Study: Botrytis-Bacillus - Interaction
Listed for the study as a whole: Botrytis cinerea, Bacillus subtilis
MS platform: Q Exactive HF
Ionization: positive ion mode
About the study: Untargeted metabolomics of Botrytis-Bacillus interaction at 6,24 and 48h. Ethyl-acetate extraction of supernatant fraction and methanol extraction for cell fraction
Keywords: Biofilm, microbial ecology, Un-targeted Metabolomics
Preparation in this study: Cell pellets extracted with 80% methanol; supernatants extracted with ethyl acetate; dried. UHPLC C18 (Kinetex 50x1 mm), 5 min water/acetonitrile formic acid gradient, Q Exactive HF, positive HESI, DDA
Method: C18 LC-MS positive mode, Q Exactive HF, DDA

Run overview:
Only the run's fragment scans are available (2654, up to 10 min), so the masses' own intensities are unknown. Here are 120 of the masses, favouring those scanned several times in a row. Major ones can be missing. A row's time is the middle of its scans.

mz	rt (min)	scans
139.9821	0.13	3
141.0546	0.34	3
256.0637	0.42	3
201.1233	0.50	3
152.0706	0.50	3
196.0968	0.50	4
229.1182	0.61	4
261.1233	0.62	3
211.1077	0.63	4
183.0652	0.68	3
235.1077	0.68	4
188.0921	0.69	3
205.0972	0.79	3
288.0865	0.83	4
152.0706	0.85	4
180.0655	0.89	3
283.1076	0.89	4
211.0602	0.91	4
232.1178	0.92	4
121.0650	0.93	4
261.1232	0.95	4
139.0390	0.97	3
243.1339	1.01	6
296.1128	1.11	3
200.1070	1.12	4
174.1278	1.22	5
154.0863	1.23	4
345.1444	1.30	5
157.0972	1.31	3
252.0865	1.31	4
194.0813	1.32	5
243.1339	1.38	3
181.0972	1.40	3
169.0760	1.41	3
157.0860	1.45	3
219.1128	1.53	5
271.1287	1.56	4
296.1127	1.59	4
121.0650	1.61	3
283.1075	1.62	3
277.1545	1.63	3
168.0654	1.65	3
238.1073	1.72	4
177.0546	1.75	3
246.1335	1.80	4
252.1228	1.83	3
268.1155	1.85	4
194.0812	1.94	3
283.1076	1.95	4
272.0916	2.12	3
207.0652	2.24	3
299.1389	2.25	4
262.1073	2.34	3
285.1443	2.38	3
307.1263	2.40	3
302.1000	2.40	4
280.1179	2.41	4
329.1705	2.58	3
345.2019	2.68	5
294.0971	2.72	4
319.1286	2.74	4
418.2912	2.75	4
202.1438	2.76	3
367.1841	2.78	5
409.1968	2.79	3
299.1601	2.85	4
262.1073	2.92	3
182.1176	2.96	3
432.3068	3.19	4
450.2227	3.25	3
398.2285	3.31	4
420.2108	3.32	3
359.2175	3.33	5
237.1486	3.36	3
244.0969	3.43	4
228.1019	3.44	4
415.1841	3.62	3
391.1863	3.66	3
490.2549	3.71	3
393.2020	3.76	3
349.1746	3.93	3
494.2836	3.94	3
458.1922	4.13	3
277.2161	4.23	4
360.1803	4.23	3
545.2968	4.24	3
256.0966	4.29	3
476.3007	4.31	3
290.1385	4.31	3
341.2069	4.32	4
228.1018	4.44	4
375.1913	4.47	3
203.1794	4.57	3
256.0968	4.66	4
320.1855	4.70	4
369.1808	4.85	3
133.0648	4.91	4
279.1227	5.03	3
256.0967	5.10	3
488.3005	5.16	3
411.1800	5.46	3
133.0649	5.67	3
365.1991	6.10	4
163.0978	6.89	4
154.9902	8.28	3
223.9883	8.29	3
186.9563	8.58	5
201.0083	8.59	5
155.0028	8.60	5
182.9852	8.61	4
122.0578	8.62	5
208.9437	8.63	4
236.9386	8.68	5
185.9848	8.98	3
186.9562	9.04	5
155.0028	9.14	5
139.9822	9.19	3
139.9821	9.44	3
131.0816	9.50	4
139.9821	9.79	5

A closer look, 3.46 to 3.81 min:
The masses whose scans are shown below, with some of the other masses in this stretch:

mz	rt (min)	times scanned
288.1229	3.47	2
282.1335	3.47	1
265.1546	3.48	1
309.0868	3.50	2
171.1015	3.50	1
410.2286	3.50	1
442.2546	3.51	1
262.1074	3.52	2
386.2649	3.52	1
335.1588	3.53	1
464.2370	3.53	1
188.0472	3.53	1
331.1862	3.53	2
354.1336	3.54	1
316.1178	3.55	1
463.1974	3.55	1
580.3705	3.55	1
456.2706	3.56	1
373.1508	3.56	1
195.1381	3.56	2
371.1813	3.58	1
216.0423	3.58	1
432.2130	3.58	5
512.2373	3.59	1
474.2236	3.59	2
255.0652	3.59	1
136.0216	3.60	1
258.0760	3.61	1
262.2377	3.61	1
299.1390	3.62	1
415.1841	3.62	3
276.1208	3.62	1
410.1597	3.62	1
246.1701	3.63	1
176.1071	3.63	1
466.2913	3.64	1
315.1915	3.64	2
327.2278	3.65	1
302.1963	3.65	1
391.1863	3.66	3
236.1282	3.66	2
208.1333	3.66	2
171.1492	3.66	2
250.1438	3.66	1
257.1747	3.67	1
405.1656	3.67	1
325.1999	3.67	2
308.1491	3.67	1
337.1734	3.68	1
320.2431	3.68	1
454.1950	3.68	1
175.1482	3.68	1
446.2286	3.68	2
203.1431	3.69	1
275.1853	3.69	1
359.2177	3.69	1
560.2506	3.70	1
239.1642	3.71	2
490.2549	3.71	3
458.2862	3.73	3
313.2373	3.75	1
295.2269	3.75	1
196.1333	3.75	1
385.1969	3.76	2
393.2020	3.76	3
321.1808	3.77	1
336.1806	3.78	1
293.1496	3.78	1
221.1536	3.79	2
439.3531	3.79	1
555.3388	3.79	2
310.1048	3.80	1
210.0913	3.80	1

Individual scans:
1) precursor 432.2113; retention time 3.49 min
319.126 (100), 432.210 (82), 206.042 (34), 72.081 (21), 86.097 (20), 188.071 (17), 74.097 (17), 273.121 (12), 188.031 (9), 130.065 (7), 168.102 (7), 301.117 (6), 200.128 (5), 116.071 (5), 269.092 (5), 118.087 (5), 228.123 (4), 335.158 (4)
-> Fragments with one fitting formula: 130.065 C9H8N+, 116.071 C5H10NO2+, 86.097 C5H12N+, 74.097 C4H12N+, 72.081 C4H10N+. Possible markers: 86.097 (leucine or isoleucine immonium).

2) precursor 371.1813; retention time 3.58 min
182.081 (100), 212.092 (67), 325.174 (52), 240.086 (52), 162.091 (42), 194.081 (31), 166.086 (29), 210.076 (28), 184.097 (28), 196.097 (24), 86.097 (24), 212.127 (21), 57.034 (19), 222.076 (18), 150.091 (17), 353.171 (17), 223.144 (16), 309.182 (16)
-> C17H27N2O7+; most likely C17H26N2O7 as [M+H]+. No structure assigned.
Annotated peaks: 57.034 C3H5O+; 86.097 C5H12N+; 150.091 C9H12NO+; 162.091 C10H12NO+; 166.086 C9H12NO2+; 182.081 C9H12NO3+; 184.097 C9H14NO3+; 194.081 C10H12NO3+; 196.097 C10H14NO3+; 210.076 C10H12NO4+; 212.092 C10H14NO4+; 222.076 C11H12NO4+; 223.144 C12H19N2O2+; 240.086 C11H14NO5+; 309.182 C16H25N2O4+ (CH2O3 lost); 353.171 C17H25N2O6+ (H2O lost)

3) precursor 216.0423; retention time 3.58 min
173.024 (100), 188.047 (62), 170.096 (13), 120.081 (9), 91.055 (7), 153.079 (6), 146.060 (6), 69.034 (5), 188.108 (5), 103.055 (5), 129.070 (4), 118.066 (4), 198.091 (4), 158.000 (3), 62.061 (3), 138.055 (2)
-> [M+H]+ of C9H10ClNO3; a weak lead is N-(4-chloro-2,5-dimethoxyphenyl)formamide, COc1cc(NC=O)c(OC)cc1Cl or something close to it. Likely class: Benzene and substituted derivatives.
Chance of each structure for C9H10ClNO3 [M+H]+: N-(4-chloro-2,5-dimethoxyphenyl)formamide, COc1cc(NC=O)c(OC)cc1Cl (0.34); other (0.66)
Annotated peaks: 69.034 C4H5O+; 91.055 C7H7+; 103.055 C8H7+; 118.066 C8H8N+ (CH3ClO3 lost); 120.081 C8H10N+ (CHClO3 lost); 146.060 C9H8NO+; 173.024 C7H8ClNO2+•; 188.047 C8H11ClNO2+ (CO lost)

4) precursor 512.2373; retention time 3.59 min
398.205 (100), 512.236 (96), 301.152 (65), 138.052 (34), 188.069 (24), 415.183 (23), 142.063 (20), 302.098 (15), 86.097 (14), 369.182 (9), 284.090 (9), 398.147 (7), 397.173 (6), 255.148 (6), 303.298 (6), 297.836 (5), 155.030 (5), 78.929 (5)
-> C25H35N3NaO7+; most likely C25H35N3O7 as [M+Na]+. No structure assigned. Another ion of the same compound would help confirm this.
Annotated peaks: 86.097 C5H12N+; 138.052 C5H9NNaO2+; 142.063 C8H9NNa+; 155.030 C2H7N2O6+; 188.069 C9H11NNaO2+; 255.148 C14H20N2NaO+; 284.090 C14H15NNaO4+; 301.152 C14H23NO6+•; 302.098 C11H16N3O7+; 398.205 C20H29N3NaO4+; 512.236 C25H35N3NaO7+ precursor

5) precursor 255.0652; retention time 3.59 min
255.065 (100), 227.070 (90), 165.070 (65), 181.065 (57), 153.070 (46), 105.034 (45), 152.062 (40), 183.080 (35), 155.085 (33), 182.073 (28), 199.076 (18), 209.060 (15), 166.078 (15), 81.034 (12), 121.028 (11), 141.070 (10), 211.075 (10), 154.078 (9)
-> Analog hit: 2',6-Dihydroxyflavanone | O=C1CC(c2ccccc2O)Oc2ccc(O)cc21 | [M+H-H2O]+ | delta +15.9949 | +O. That gives C15H11O4+. The scaffold is a hypothesis.
Annotated peaks: 141.070 C11H9+; 152.062 C12H8+•; 153.070 C12H9+; 155.085 C12H11+ (C3O4 lost); 165.070 C13H9+ (C2H2O4 lost); 181.065 C13H9O+ (C2H2O3 lost); 182.073 C13H10O+•; 183.080 C13H11O+ (C2O3 lost); 199.076 C13H11O2+ (C2O2 lost); 211.075 C14H11O2+ (CO2 lost); 227.070 C14H11O3+ (CO lost); 255.065 C15H11O4+ precursor

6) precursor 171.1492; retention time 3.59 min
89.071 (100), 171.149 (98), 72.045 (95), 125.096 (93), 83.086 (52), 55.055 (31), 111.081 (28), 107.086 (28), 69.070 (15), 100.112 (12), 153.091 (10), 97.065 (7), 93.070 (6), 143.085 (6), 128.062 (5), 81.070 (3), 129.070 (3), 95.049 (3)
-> C9H19N2O+; most likely C9H18N2O as [M+H]+. No structure assigned. A better scan would help confirm this.
Chance of each structure for C9H18N2O [M+H]+: 3-Cyclohexyl-1,1-dimethylurea, CN(C)C(=O)NC1CCCCC1 (0.15); 1-Cyclohexyl-3-ethylurea, CCNC(=O)NC1CCCCC1 (0.04); other (0.81)
Annotated peaks: 55.055 C4H7+; 69.070 C5H9+; 72.045 C3H6NO+ (C6H13N lost); 83.086 C6H11+ (C3H8N2O lost); 89.071 C3H9N2O+ (C6H10 lost); 93.070 C7H9+; 97.065 C6H9O+ (C3H10N2 lost); 100.112 C6H14N+ (C3H5NO lost); 107.086 C8H11+; 111.081 C7H11O+ (C2H8N2 lost); 125.096 C8H13O+ (CH6N2 lost); 171.149 C9H19N2O+ precursor

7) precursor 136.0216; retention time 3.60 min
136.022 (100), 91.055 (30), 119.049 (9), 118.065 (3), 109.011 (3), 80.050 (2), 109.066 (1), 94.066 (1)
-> Tentative composition C7H6NS+.

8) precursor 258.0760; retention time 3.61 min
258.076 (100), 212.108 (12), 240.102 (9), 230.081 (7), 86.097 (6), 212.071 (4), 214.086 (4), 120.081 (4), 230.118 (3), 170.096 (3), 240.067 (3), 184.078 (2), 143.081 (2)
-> Tentative composition C14H12NO4+.

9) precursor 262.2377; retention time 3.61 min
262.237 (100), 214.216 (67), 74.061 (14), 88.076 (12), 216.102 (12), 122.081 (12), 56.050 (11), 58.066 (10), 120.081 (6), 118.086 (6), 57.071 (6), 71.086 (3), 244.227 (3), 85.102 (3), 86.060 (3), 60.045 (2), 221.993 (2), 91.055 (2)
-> [M+H]+ of C14H31NO3; a weak lead is N,N-bis(2-hydroxyethyl)decan-1-amine oxide, CCCCCCCCCC[N+]([O-])(CCO)CCO or something close to it.
Annotated peaks: 56.050 C3H6N+; 57.071 C4H9+; 58.066 C3H8N+; 71.086 C5H11+; 74.061 C3H8NO+; 85.102 C6H13+; 88.076 C4H10NO+; 118.086 C5H12NO2+; 122.081 C4H12NO3+; 214.216 C13H28NO+ (CH4O2 lost); 244.227 C14H30NO2+ (H2O lost); 262.237 C14H32NO3+ precursor

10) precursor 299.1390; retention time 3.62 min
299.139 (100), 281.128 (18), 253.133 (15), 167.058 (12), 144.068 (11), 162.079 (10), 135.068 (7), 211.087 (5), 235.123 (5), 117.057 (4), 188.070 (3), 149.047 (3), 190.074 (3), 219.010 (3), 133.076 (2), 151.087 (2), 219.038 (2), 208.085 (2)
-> The ion is C17H19N2O3+.
Annotated peaks: 117.057 C8H7N+•; 133.076 C8H9N2+; 135.068 C8H9NO+•; 144.068 C9H8N2+•; 149.047 C8H7NO2+•; 151.087 C8H11N2O+; 162.079 C9H10N2O+•; 167.058 C8H9NO3+•; 188.070 C11H10NO2+; 190.074 C10H10N2O2+•; 208.085 C10H12N2O3+•; 211.087 C13H11N2O+ (C4H8O2 lost); 235.123 C16H15N2+ (CH2O2 + H2O lost); 299.139 C17H19N2O3+ precursor

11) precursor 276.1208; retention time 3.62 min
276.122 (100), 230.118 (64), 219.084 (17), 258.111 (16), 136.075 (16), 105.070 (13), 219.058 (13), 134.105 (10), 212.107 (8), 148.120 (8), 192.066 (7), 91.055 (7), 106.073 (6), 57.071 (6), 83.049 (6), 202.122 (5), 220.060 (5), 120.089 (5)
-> The ion is C13H19NNaO4+. Another ion of the same compound would help confirm this.

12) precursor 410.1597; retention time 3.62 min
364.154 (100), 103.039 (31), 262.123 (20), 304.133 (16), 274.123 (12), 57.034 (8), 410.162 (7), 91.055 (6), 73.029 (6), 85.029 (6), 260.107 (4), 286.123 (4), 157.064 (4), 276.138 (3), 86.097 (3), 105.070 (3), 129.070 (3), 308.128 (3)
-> Tentative composition C23H24NO6+.
Annotated peaks: 57.034 C3H5O+; 73.029 C3H5O2+; 85.029 C4H5O2+; 91.055 C7H7+; 103.039 C4H7O3+; 260.107 C18H14NO+; 262.123 C18H16NO+; 274.123 C19H16NO+; 304.133 C20H18NO2+; 364.154 C22H22NO4+ (CH2O2 lost); 410.162 C23H24NO6+ precursor

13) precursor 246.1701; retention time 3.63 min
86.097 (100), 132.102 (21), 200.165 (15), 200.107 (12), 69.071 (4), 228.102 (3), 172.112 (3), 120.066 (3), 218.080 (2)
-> The ion is C12H24NO4+. Likely class: Carboxylic acids and derivatives.
Annotated peaks: 86.097 C5H12N+; 132.102 C6H14NO2+; 200.165 C11H22NO2+ (CH2O2 lost)

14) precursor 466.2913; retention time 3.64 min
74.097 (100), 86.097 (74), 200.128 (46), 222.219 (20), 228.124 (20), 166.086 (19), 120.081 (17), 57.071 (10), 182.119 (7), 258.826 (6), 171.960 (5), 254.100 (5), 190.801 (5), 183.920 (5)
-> Tentative composition C24H40N3O6+.
Annotated peaks: 57.071 C4H9+; 74.097 C4H12N+; 86.097 C5H12N+; 120.081 C8H10N+; 166.086 C9H12NO2+; 182.119 C10H16NO2+; 200.128 C10H18NO3+; 228.124 C11H18NO4+

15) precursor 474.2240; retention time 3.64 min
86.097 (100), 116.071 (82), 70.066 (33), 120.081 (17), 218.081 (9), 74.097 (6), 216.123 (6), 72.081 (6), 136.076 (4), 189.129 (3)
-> Formula candidates: C22H37NO8P+, score 0.09. Fragments with one fitting formula: 120.081 C8H10N+, 116.071 C5H10NO2+, 86.097 C5H12N+, 74.097 C4H12N+, 72.081 C4H10N+, 70.066 C4H8N+. Possible markers: 120.081 (phenylalanine immonium), 86.097 (leucine or isoleucine immonium), 70.066 (proline immonium).

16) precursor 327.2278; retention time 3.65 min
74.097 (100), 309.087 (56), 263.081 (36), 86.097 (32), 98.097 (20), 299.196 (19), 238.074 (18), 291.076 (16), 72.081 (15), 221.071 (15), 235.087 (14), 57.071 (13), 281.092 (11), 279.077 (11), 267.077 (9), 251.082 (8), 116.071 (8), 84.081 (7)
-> Precursor loses C2H4 to 299.196. Fragments with one fitting formula: 116.071 C5H10NO2+, 98.097 C6H12N+, 86.097 C5H12N+, 84.081 C5H10N+, 74.097 C4H12N+, 72.081 C4H10N+. Possible markers: 86.097 (leucine or isoleucine immonium).

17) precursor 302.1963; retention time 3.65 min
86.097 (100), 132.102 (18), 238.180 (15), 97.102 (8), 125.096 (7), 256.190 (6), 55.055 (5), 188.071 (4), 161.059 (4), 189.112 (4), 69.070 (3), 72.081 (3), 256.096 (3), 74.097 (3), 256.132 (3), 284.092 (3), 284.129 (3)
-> C15H28NO5+; most likely C15H27NO5 as [M+H]+. No structure assigned. Likely class: Carboxylic acids and derivatives.
Chance of each structure for C15H27NO5 [M+H]+: 9-[[(1S)-1-carboxy-3-methylbutyl]amino]-9-oxononanoic acid, CC(C)CC(NC(=O)CCCCCCCC(=O)O)C(=O)O (in silico) (0.15); CCC(C)C(NC(=O)CCCCCCCC(=O)O)C(=O)O (in silico) (0.06); other (0.79)
Annotated peaks: 55.055 C4H7+; 86.097 C5H12N+; 97.102 C7H13+; 125.096 C8H13O+; 132.102 C6H14NO2+; 238.180 C14H24NO2+ (CH2O2 + H2O lost); 256.190 C14H26NO3+ (CH2O2 lost)

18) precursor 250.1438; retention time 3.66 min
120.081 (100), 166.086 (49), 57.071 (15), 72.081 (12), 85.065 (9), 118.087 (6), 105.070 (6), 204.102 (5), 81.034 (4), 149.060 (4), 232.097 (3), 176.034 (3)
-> [M+H]+ of C14H19NO3. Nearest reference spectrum 2-pentanamido-3-phenylpropanoic acid, CCCCC(=O)NC(Cc1ccccc1)C(=O)O; the fit is partial, so an isomer is as likely.
Annotated peaks: 57.071 C4H9+; 85.065 C5H9O+; 120.081 C8H10N+; 149.060 C9H9O2+; 166.086 C9H12NO2+ (C5H8O lost)

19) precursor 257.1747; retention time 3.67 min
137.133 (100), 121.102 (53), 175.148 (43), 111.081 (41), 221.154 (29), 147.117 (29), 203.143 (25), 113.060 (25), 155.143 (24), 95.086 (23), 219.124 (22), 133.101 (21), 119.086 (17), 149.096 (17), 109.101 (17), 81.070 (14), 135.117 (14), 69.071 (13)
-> The ion is C14H25O4+.
Annotated peaks: 69.071 C5H9+; 81.070 C6H9+; 95.086 C7H11+; 109.101 C8H13+; 111.081 C7H11O+; 113.060 C6H9O2+; 119.086 C9H11+; 121.102 C9H13+; 133.101 C10H13+; 135.117 C10H15+; 137.133 C10H17+; 147.117 C11H15+; 155.143 C10H19O+; 175.148 C13H19+; 203.143 C14H19O+ (3 H2O lost); 221.154 C14H21O2+ (2 H2O lost)

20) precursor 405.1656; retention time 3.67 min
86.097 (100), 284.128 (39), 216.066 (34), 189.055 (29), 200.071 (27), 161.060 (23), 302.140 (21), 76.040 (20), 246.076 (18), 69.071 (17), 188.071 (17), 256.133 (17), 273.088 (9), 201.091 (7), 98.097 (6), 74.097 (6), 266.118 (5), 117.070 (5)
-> Tentative composition C20H25N2O7+.
Annotated peaks: 69.071 C5H9+; 74.097 C4H12N+; 76.040 C2H6NO2+; 86.097 C5H12N+; 98.097 C6H12N+; 117.070 C9H9+; 161.060 C10H9O2+; 188.071 C11H10NO2+; 189.055 C11H9O3+; 200.071 C12H10NO2+; 201.091 C13H13O2+; 216.066 C12H10NO3+; 246.076 C13H12NO4+; 256.133 C16H18NO2+; 266.118 C17H16NO2+; 273.088 C14H13N2O4+; 284.128 C17H18NO3+; 302.140 C17H20NO4+

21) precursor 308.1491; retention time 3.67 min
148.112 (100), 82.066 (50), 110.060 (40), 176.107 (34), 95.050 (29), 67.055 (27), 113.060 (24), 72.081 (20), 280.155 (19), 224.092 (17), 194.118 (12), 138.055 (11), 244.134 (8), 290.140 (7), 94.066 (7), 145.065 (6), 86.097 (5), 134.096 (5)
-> C16H22NO5+; most likely C16H21NO5 as [M+H]+. No structure assigned.
Annotated peaks: 67.055 C5H7+; 72.081 C4H10N+; 82.066 C5H8N+; 86.097 C5H12N+; 94.066 C6H8N+; 95.050 C6H7O+; 110.060 C6H8NO+; 113.060 C6H9O2+; 134.096 C9H12N+; 138.055 C7H8NO2+; 145.065 C10H9O+; 148.112 C10H14N+; 176.107 C11H14NO+; 194.118 C11H16NO2+; 224.092 C11H14NO4+ (C5H8O lost); 244.134 C15H18NO2+ (CH2O2 + H2O lost); 280.155 C15H22NO4+ (CO lost); 290.140 C16H20NO4+ (H2O lost)

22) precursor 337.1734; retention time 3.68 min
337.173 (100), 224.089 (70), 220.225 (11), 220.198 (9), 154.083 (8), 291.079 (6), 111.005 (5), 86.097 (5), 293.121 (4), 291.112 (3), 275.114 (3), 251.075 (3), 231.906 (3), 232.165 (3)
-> Tentative composition C15H26N2NaO5+.
Annotated peaks: 86.097 C5H12N+; 111.005 C3H4NaO3+; 154.083 C6H13NNaO2+; 224.089 C9H15NNaO4+; 337.173 C15H26N2NaO5+ precursor

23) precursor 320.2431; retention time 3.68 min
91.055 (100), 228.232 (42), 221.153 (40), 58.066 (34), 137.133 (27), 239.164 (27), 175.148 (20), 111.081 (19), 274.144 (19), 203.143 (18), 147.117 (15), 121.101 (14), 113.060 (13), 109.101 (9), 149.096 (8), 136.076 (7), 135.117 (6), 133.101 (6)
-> Tentative composition C16H34NO5+.
Annotated peaks: 91.055 C7H7+; 109.101 C8H13+; 111.081 C7H11O+; 113.060 C6H9O2+; 121.101 C9H13+; 133.101 C10H13+; 135.117 C10H15+; 137.133 C10H17+; 147.117 C11H15+; 149.096 C10H13O+; 175.148 C13H19+; 203.143 C14H19O+; 221.153 C14H21O2+; 228.232 C14H30NO+ (C2H4O4 lost); 239.164 C14H23O3+

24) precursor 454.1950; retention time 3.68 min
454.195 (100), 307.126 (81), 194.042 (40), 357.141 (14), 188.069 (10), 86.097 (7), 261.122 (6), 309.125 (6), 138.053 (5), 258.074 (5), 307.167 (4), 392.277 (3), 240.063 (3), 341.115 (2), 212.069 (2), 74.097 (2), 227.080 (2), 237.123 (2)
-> C22H29N3NaO6+; most likely C22H29N3O6 as [M+Na]+. No structure assigned. Likely class: Carboxylic acids and derivatives.
Annotated peaks: 86.097 C5H12N+; 138.053 C5H9NNaO2+; 188.069 C9H11NNaO2+; 194.042 C7H9NNaO4+; 258.074 C12H13NNaO4+; 261.122 C12H18N2NaO3+; 307.126 C13H20N2NaO5+; 309.125 C18H17N2O3+; 454.195 C22H29N3NaO6+ precursor

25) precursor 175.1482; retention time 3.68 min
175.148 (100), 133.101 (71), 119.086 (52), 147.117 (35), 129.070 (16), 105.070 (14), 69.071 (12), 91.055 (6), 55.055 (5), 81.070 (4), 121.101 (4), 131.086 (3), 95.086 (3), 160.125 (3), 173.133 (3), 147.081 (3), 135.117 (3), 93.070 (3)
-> The ion is C13H19+.
Chance of each structure for C13H20O [M+H-H2O]+: 2,5,5-trimethyl-1,3,6,7-tetrahydronaphthalen-2-ol, CC1(O)CC=C2C(=CCCC2(C)C)C1 (0.12); CC1=CC2=CC(O)CC(C)(C)C2CC1 (in silico) (0.03); other (0.85)
Annotated peaks: 55.055 C4H7+; 69.071 C5H9+; 81.070 C6H9+ (C7H10 lost); 91.055 C7H7+ (C6H12 lost); 95.086 C7H11+ (C6H8 lost); 105.070 C8H9+ (C5H10 lost); 119.086 C9H11+ (C4H8 lost); 121.101 C9H13+ (C4H6 lost); 131.086 C10H11+ (C3H8 lost); 133.101 C10H13+ (C3H6 lost); 147.117 C11H15+ (C2H4 lost); 175.148 C13H19+ precursor

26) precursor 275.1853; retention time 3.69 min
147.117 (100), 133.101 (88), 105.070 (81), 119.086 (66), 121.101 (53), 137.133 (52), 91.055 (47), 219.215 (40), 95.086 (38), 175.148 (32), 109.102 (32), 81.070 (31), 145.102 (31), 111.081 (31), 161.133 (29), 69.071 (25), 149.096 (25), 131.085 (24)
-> C14H27O5+; most likely C14H26O5 as [M+H]+. No structure assigned.
Annotated peaks: 69.071 C5H9+; 81.070 C6H9+; 91.055 C7H7+; 95.086 C7H11+; 105.070 C8H9+; 109.102 C8H13+; 111.081 C7H11O+; 119.086 C9H11+; 121.101 C9H13+; 131.085 C10H11+; 133.101 C10H13+; 137.133 C10H17+; 145.102 C11H13+; 147.117 C11H15+; 149.096 C10H13O+; 161.133 C12H17+; 175.148 C13H19+

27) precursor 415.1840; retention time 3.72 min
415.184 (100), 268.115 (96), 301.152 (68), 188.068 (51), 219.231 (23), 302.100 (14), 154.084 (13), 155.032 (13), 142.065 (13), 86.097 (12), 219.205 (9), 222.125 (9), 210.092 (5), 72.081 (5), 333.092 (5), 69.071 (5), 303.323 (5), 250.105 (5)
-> C20H28N2NaO6+; most likely C20H28N2O6 as [M+Na]+. No structure assigned. Likely class: Carboxylic acids and derivatives.
Annotated peaks: 69.071 C5H9+; 72.081 C4H10N+; 86.097 C5H12N+; 142.065 C10H8N+; 154.084 C6H13NNaO2+; 155.032 C5H8NaO4+; 188.068 C9H11NNaO2+; 210.092 C14H12NO+; 222.125 C14H17NNa+; 250.105 C11H17NNaO4+; 268.115 C11H19NNaO5+; 301.152 C15H22N2NaO3+; 302.100 C14H17NNaO5+; 415.184 C20H28N2NaO6+ precursor

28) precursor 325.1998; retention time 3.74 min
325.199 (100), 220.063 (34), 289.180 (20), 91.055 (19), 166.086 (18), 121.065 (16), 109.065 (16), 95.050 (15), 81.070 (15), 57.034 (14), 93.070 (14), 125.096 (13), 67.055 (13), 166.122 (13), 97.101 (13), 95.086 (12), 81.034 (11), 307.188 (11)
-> Precursor loses 2 H2O to 289.180. Fragments with one fitting formula: 166.122 C10H16NO+, 125.096 C8H13O+, 121.065 C8H9O+, 109.065 C7H9O+, 97.101 C7H13+, 95.086 C7H11+, 95.050 C6H7O+, 93.070 C7H9+, 91.055 C7H7+, 81.070 C6H9+, 81.034 C5H5O+, 67.055 C5H7+. Possible markers: 91.055 (benzyl or tropylium).

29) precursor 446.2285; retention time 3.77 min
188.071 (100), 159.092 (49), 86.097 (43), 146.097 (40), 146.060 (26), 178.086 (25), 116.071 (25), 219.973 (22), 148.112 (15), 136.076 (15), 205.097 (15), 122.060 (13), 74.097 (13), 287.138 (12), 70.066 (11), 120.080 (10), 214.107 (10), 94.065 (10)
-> Tentative composition C23H32N3O6+.
Annotated peaks: 70.066 C4H8N+; 74.097 C4H12N+; 86.097 C5H12N+; 94.065 C6H8N+; 116.071 C5H10NO2+; 120.080 C8H10N+; 122.060 C7H8NO+; 136.076 C8H10NO+; 146.060 C9H8NO+; 146.097 C10H12N+; 148.112 C10H14N+; 159.092 C10H11N2+; 178.086 C10H12NO2+; 188.071 C11H10NO2+; 205.097 C11H13N2O2+; 214.107 C10H16NO4+

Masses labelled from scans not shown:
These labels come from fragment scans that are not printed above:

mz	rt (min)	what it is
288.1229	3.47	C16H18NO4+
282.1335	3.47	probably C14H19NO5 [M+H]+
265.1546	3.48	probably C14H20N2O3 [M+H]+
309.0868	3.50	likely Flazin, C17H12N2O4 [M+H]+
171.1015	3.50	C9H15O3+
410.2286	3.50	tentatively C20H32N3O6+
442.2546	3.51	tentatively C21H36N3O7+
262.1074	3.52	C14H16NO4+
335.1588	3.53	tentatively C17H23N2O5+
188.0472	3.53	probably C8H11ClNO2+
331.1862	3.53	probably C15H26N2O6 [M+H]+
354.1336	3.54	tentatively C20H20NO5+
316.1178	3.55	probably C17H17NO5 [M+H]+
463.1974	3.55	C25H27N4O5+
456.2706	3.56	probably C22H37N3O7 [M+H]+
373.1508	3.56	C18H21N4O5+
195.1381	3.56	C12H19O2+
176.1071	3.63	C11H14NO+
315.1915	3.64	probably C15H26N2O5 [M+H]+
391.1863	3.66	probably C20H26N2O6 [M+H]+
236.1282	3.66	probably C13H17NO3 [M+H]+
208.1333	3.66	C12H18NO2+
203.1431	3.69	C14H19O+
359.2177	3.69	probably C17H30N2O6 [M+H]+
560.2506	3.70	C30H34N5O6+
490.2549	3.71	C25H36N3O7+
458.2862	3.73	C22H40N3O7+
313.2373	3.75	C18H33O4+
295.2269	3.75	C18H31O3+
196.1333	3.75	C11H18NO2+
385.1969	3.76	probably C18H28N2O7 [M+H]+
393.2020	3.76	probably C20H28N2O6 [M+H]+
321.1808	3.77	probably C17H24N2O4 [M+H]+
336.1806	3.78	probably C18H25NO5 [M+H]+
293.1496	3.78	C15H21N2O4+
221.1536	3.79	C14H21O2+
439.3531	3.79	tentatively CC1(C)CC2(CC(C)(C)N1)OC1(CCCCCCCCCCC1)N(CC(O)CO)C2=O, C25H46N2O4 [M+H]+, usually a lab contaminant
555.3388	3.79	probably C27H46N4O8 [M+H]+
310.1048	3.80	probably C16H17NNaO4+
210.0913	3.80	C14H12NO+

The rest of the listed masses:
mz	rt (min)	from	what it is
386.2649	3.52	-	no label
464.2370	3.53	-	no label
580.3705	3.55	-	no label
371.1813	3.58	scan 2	probably C17H26N2O7 [M+H]+
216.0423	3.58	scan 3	tentatively N-(4-chloro-2,5-dimethoxyphenyl)formamide or an isomer, C9H10ClNO3 [M+H]+
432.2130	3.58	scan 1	no label
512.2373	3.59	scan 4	probably C25H35N3O7 [M+Na]+
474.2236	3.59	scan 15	no label
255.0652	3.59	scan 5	C15H11O4+
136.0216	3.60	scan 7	tentatively C7H6NS+
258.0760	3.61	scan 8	tentatively C14H12NO4+
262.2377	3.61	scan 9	tentatively N,N-bis(2-hydroxyethyl)decan-1-amine oxide or an isomer, C14H31NO3 [M+H]+, usually a lab contaminant
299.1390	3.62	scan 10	C17H19N2O3+
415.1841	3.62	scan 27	probably C20H28N2O6 [M+Na]+
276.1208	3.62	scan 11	probably C13H19NNaO4+
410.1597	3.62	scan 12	tentatively C23H24NO6+
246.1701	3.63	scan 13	C12H24NO4+
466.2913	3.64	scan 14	tentatively C24H40N3O6+
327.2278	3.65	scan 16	no label
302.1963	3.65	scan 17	probably C15H27NO5 [M+H]+
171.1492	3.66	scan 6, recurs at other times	probably C9H18N2O [M+H]+ (perhaps background, or a peak's tail)
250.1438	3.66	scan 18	tentatively 2-pentanamido-3-phenylpropanoic acid or an isomer, C14H19NO3 [M+H]+
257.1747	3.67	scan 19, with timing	probably [M+H-H2O]+ of the molecule that gives 275.1853 (C14H26O5)
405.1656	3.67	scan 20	tentatively C20H25N2O7+
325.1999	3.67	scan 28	no label
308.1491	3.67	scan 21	probably C16H21NO5 [M+H]+
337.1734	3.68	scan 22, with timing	probably [M+Na]+ of the molecule that gives 315.1915 (C15H26N2O5)
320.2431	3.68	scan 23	tentatively C16H34NO5+
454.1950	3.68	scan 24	probably C22H29N3O6 [M+Na]+
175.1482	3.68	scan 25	C13H19+
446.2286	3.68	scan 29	tentatively C23H32N3O6+
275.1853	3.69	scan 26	probably C14H26O5 [M+H]+
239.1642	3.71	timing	probably [M+H-2H2O]+ of the molecule that gives 275.1853 (C14H26O5)

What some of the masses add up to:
- At 3.64 min, 2 masses probably come from one molecule, C15H26N2O5: 315.1915 [M+H]+ and 337.1734 [M+Na]+.
- At 3.69 min, 3 masses probably come from one molecule, C14H26O5: 275.1853 [M+H]+, 257.1747 [M+H-H2O]+ and 239.1642 [M+H-2H2O]+.